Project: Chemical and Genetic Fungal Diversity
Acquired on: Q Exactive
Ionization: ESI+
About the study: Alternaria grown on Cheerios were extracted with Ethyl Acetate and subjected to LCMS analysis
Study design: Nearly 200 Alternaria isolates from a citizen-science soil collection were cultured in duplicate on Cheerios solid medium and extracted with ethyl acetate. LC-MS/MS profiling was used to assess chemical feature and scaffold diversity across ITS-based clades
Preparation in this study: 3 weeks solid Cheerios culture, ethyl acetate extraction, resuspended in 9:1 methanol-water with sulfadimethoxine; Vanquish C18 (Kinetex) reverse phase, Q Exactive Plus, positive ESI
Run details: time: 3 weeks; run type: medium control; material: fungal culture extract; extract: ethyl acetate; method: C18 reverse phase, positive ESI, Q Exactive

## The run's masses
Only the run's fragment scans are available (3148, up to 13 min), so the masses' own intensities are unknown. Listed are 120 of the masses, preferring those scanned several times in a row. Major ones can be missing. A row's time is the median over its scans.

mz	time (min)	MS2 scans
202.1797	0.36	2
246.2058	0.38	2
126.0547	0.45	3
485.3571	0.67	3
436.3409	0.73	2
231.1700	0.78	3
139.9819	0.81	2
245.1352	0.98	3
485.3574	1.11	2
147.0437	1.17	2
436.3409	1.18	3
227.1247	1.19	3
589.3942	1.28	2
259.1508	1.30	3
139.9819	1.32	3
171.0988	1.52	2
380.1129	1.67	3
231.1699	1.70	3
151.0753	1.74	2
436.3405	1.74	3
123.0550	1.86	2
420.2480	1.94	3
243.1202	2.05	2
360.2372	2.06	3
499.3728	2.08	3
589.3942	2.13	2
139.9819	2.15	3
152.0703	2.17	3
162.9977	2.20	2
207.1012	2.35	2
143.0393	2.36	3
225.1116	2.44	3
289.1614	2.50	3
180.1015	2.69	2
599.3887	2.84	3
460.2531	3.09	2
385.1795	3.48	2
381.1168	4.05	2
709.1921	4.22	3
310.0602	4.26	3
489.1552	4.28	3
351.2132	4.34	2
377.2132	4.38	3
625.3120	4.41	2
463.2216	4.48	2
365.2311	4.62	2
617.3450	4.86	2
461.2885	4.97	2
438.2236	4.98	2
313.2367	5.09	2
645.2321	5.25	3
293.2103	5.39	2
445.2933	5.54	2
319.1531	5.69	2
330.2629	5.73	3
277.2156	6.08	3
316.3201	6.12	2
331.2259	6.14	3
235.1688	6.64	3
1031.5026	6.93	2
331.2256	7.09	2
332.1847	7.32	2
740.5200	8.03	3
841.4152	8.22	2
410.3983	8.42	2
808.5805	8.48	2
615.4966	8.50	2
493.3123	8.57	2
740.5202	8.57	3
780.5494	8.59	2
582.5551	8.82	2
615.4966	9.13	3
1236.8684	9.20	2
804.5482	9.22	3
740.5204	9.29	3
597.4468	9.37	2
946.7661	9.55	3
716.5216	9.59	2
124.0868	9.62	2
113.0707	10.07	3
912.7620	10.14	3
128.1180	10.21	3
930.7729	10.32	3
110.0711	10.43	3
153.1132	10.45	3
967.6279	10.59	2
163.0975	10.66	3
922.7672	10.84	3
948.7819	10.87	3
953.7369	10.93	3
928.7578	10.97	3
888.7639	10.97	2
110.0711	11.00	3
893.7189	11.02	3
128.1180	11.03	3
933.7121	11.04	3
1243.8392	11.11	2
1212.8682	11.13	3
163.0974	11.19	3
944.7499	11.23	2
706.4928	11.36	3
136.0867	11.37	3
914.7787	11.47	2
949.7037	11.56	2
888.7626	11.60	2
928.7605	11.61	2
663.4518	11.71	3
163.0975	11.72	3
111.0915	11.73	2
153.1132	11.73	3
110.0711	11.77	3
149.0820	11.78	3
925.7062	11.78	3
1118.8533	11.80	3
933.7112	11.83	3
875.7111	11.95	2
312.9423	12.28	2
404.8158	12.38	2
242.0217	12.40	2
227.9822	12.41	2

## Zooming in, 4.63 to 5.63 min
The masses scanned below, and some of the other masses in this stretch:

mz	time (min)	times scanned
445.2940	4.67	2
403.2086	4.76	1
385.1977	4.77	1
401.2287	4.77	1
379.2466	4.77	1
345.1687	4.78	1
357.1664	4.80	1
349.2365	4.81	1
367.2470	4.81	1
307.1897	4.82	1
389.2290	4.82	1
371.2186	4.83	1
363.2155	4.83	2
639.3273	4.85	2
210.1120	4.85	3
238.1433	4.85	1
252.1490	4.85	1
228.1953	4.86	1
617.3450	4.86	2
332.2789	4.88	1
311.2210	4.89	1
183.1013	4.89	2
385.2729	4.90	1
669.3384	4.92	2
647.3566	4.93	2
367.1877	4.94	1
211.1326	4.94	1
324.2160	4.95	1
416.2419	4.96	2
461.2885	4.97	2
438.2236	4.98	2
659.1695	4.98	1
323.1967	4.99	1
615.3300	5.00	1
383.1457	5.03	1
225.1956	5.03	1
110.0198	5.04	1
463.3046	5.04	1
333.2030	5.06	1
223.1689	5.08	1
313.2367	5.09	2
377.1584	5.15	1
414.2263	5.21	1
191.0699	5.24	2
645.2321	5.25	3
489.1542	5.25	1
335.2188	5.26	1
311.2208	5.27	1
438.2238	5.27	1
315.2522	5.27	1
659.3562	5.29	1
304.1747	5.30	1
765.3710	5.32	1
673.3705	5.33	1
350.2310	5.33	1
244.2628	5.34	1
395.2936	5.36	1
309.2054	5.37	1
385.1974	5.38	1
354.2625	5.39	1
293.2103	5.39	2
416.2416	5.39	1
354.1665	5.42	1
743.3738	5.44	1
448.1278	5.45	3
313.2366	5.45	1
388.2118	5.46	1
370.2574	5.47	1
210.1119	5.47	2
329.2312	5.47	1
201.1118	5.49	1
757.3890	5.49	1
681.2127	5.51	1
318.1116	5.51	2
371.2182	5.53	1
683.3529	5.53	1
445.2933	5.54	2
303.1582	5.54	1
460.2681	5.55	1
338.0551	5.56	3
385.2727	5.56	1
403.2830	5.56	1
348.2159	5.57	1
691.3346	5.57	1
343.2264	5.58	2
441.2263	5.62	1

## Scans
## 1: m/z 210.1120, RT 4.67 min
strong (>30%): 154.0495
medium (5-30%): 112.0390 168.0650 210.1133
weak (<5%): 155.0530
C11H16NO3+; most likely C11H15NO3 as [M+H]+. No structure assigned. (p = 0.88)

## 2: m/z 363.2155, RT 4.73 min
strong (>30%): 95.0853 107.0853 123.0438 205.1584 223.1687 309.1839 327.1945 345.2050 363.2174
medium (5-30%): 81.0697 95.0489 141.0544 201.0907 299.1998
Ion formula C21H31O5+; adduct and structure open. (p = 1.00) Likely class: Prenol lipids.

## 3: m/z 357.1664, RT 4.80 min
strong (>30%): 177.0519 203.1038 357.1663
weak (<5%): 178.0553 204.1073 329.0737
C19H26NaO5+; most likely C19H26O5 as [M+Na]+. No structure assigned. (p = 0.92)

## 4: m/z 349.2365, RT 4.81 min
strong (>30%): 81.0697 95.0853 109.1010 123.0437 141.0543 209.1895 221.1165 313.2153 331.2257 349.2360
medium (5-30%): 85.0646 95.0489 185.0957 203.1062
Ion formula C21H33O4+; adduct and structure open. (p = 1.00) Likely class: Prenol lipids.

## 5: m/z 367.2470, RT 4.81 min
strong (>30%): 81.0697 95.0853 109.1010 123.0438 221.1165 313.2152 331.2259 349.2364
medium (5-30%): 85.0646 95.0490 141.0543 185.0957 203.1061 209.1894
Ion formula C21H35O5+; adduct and structure open. (p = 1.00) Likely class: Prenol lipids.

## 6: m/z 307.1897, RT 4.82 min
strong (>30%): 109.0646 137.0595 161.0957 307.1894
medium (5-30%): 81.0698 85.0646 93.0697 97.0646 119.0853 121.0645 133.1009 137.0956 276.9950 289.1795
Ion formula C18H27O4+; adduct and structure open. (p = 0.99)

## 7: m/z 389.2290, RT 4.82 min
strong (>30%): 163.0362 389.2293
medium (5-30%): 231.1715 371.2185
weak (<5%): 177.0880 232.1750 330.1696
C21H34NaO5+; most likely C21H34O5 as [M+Na]+. No structure assigned. (p = 0.96) Likely class: Prenol lipids.

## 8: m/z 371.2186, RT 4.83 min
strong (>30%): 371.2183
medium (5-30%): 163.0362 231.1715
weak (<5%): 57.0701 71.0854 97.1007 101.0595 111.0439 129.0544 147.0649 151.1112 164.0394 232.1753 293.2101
C21H32NaO4+; most likely C21H32O4 as [M+Na]+. No structure assigned. (p = 0.94)

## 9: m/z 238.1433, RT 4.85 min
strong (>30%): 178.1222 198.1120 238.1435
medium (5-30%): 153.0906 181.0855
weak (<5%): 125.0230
Ion formula C13H20NO3+; adduct and structure open. (p = 1.00)

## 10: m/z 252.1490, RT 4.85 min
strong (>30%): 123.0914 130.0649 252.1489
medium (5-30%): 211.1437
C16H18N3+; most likely C16H17N3 as [M+H]+. No structure assigned. (p = 0.99) Likely class: Indoles and derivatives.

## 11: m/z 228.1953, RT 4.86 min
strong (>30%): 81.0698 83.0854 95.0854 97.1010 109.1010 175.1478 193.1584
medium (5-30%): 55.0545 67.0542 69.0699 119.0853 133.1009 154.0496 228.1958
Ion formula C13H26NO2+; adduct and structure open. (p = 1.00) Likely class: Fatty Acyls.

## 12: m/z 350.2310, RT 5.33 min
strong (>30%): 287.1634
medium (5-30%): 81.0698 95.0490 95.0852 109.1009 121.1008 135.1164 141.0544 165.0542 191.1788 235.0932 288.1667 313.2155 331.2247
Tentative composition C20H32NO4+. Another ion of the same compound would help confirm this. (p = 0.88)

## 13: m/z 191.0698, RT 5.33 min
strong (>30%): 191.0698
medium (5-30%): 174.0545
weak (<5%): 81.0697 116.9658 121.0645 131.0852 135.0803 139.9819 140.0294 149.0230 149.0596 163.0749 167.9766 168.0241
Probably not a sample metabolite as such: calcium adduct ion, CaC5H15N2O3+. (p = 0.57)

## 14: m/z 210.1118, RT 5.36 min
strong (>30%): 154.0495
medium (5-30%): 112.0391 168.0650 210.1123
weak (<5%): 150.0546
Mass differences fit C3H6 to 168.0650, C4H8 to 154.0495. C11H16NO3+; most likely C11H15NO3 as [M+H]+. No structure assigned. (p = 0.88)

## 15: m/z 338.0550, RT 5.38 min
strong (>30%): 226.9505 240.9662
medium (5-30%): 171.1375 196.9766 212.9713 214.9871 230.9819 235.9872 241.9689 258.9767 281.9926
Reads as inorganic or metal-containing ion. (p = 0.80)

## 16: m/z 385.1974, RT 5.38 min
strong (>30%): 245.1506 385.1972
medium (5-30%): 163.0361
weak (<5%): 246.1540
C21H30NaO5+; most likely C21H30O5 as [M+Na]+. No structure assigned. (p = 0.72).
Candidates for C21H30O5 [M+Na]+, with the chance of each:
  Talarolutin A, CC1CC(=O)C2=C(O1)OC1(C)CCC3C(C)(C)C(O)CC(=O)C3(C)C1C2: 0.06
  CC1CC(=O)C2=C(O1)OC1(C)CCC3(O)C(C)(C)CCC(=O)C3(C)C1C2: 0.04
  something else: 0.90

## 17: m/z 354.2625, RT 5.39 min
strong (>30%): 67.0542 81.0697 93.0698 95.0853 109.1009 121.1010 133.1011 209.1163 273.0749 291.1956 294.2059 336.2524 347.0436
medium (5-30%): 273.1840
Mass differences fit H2O to 336.2524. C20H36NO4+; most likely C20H35NO4 as [M+H]+. No structure assigned. A better scan would help confirm this. (p = 0.87)

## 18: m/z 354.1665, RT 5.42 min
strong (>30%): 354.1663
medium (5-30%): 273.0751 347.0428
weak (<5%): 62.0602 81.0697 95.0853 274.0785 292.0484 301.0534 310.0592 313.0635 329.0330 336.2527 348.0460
Tentative composition C19H25NNaO4+.

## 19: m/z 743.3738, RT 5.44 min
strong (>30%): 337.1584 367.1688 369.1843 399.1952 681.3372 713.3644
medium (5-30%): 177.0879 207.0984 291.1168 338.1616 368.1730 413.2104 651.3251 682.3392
Mass differences fit CH2O to 713.3644. Tentative composition C42H56NaO10+. A better scan would help confirm this. (p = 0.80)

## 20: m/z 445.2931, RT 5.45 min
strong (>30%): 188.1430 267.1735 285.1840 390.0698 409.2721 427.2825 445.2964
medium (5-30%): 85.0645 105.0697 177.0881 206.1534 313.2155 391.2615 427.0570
Mass differences fit H2O to 427.2825, 2 H2O to 409.2721, 3 H2O to 391.2615. C27H41O5+; most likely C27H40O5 as [M+H]+. No structure assigned. (p = 0.77)

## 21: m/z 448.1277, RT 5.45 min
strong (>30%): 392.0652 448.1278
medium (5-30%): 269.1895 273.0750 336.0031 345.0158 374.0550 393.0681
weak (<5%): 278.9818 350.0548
Reads as metal adduct ion. (p = 0.50)

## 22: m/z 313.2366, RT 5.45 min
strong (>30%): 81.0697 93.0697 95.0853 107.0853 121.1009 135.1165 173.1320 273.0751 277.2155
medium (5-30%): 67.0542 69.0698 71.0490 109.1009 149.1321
Mass differences fit 2 H2O to 277.2155. Ion formula C18H33O4+; adduct and structure open. (p = 1.00)

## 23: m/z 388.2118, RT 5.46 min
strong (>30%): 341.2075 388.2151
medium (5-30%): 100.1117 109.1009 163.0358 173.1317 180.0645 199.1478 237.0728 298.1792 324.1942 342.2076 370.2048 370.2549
Mass differences fit CH2O2 to 342.2076. Ion formula C22H30NO5+; adduct and structure open. A better scan would help confirm this.

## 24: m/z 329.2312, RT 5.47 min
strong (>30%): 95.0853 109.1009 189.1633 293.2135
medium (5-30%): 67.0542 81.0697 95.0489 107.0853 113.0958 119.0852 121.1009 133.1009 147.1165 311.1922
A weak lead: FA 18:1;O4, C18H34O6, [M+H-H2O]+. A better scan would help confirm this. (p = 0.55)

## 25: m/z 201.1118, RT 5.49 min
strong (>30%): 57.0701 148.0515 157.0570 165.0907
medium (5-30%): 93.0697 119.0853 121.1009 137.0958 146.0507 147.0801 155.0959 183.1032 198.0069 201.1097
Mass differences fit 2 H2O to 165.0907, 3 H2O to 147.0801, CH2O2 + H2O to 137.0958. C10H17O4+; most likely C10H16O4 as [M+H]+. No structure assigned.

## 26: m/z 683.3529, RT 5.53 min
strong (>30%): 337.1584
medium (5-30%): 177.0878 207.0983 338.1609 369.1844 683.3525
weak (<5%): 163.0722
No confident formula. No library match.

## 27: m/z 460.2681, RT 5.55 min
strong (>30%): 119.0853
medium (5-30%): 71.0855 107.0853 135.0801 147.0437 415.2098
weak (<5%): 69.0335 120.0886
Ion formula C26H38NO6+; adduct and structure open. A better scan would help confirm this. (p = 0.95)

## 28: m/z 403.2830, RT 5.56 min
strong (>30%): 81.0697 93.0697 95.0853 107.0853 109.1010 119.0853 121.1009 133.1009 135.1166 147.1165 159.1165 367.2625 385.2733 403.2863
[M+H]+ of C25H38O4. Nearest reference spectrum terpestacin, CC1=CCC2(C)C(=O)C(=O)C(=C(C)CO)C2CCC(C)C(O)CCC(C)=CCC1; the fit is partial, so an isomer is as likely.

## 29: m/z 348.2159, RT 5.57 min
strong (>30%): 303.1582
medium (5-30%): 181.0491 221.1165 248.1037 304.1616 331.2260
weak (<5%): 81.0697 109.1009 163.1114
Mass differences fit C2H7N to 303.1582. Tentative composition C20H30NO4+. (p = 0.59)

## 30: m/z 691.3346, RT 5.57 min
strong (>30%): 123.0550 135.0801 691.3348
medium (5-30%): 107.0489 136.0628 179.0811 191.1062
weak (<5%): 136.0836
Fragments with one fitting formula: 135.0801 C9H11O+, 123.0550 C6H7N2O+, 107.0489 C7H7O+. Formula candidates: C26H47N10O12+, score 0.11. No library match.

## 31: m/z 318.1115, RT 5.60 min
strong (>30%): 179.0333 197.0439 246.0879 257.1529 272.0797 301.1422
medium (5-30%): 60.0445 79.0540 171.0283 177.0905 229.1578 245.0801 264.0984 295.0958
Fragments with one fitting formula: 79.0540 C6H7+, 60.0445 C2H6NO+. No confident formula. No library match.

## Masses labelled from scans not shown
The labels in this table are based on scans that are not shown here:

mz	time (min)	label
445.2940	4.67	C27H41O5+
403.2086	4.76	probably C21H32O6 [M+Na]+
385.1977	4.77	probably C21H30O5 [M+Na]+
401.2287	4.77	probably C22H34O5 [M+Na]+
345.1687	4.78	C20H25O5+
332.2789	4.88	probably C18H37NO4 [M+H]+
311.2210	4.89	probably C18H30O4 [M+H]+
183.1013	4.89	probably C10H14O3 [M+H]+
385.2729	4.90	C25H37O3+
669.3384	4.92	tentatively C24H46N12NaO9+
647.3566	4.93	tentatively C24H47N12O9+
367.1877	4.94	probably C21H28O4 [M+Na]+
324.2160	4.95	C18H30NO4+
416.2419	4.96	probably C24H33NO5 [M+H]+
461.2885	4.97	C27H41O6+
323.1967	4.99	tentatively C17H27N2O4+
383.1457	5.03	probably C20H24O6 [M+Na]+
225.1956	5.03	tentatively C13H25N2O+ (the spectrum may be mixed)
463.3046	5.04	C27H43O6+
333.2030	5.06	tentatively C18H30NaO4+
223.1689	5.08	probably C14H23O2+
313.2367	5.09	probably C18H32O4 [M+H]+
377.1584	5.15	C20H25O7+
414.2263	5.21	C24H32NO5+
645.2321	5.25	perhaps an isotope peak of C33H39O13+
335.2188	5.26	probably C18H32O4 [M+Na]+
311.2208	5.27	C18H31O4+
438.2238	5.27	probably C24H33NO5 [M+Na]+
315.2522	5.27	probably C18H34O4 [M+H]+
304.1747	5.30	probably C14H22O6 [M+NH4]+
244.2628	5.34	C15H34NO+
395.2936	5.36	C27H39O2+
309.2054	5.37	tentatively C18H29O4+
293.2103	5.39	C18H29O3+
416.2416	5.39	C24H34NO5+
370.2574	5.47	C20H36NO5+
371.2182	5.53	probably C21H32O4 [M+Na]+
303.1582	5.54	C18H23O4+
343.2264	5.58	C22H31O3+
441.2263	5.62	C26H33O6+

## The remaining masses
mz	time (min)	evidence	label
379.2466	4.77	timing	probably [M+H]+ of the molecule that gives 401.2287 (C22H34O5)
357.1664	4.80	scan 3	probably C19H26O5 [M+Na]+
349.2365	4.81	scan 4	C21H33O4+
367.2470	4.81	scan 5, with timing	probably [M+H]+ of the molecule that gives 389.2290 (C21H34O5)
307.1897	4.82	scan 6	C18H27O4+
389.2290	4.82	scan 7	probably C21H34O5 [M+Na]+
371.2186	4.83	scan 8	probably C21H32O4 [M+Na]+
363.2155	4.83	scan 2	C21H31O5+
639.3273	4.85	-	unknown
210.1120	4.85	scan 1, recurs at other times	probably C11H15NO3 [M+H]+ (perhaps background, or a peak's tail)
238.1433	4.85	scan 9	C13H20NO3+
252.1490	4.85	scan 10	probably C16H17N3 [M+H]+
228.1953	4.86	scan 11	C13H26NO2+
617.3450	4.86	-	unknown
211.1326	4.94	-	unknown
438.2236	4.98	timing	probably [M+Na]+ of the molecule that gives 416.2419 (C24H33NO5)
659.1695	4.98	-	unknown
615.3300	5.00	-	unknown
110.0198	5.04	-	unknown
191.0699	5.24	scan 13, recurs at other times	probably a calcium adduct ion (perhaps background, or a peak's tail)
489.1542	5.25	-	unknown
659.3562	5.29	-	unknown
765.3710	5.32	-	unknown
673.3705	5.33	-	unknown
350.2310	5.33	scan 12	tentatively C20H32NO4+
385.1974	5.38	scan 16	probably C21H30O5 [M+Na]+
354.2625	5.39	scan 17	probably C20H35NO4 [M+H]+
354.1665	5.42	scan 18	tentatively C19H25NNaO4+
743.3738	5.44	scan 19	tentatively C42H56NaO10+
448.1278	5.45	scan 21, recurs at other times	probably a metal adduct ion (perhaps background, or a peak's tail)
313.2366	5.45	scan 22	C18H33O4+
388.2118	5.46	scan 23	probably C22H30NO5+
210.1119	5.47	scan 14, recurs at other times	probably C11H15NO3 [M+H]+ (perhaps background, or a peak's tail)
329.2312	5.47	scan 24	tentatively FA 18:1;O4, C18H34O6 [M+H-H2O]+
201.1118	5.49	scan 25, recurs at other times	probably C10H16O4 [M+H]+ (perhaps background, or a peak's tail)
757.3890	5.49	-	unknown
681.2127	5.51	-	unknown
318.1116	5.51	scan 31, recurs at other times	unknown (perhaps background, or a peak's tail)
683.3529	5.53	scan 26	unknown
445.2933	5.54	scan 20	probably C27H40O5 [M+H]+
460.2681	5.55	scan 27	probably C26H38NO6+
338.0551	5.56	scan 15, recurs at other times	probably an inorganic or metal-containing ion (perhaps background, or a peak's tail)
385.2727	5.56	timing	probably [M+H-H2O]+ of the molecule that gives 403.2830 (tentatively terpestacin or an isomer)
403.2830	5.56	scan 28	tentatively terpestacin or an isomer, C25H38O4 [M+H]+
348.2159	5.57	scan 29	tentatively C20H30NO4+
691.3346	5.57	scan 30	unknown

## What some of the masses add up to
- At 4.77 min, 2 masses probably come from one molecule, C22H34O5: 401.2287 [M+Na]+ and 379.2466 [M+H]+.
- At 4.82 min, 2 masses probably come from one molecule, C21H34O5: 389.2290 [M+Na]+ and 367.2470 [M+H]+.
- At 4.96 min, 2 masses probably come from one molecule, C24H33NO5: 416.2419 [M+H]+ and 438.2236 [M+Na]+.
- At 5.56 min, 2 masses probably come from one molecule, tentatively terpestacin or an isomer (C25H38O4): 403.2830 [M+H]+ and 385.2727 [M+H-H2O]+.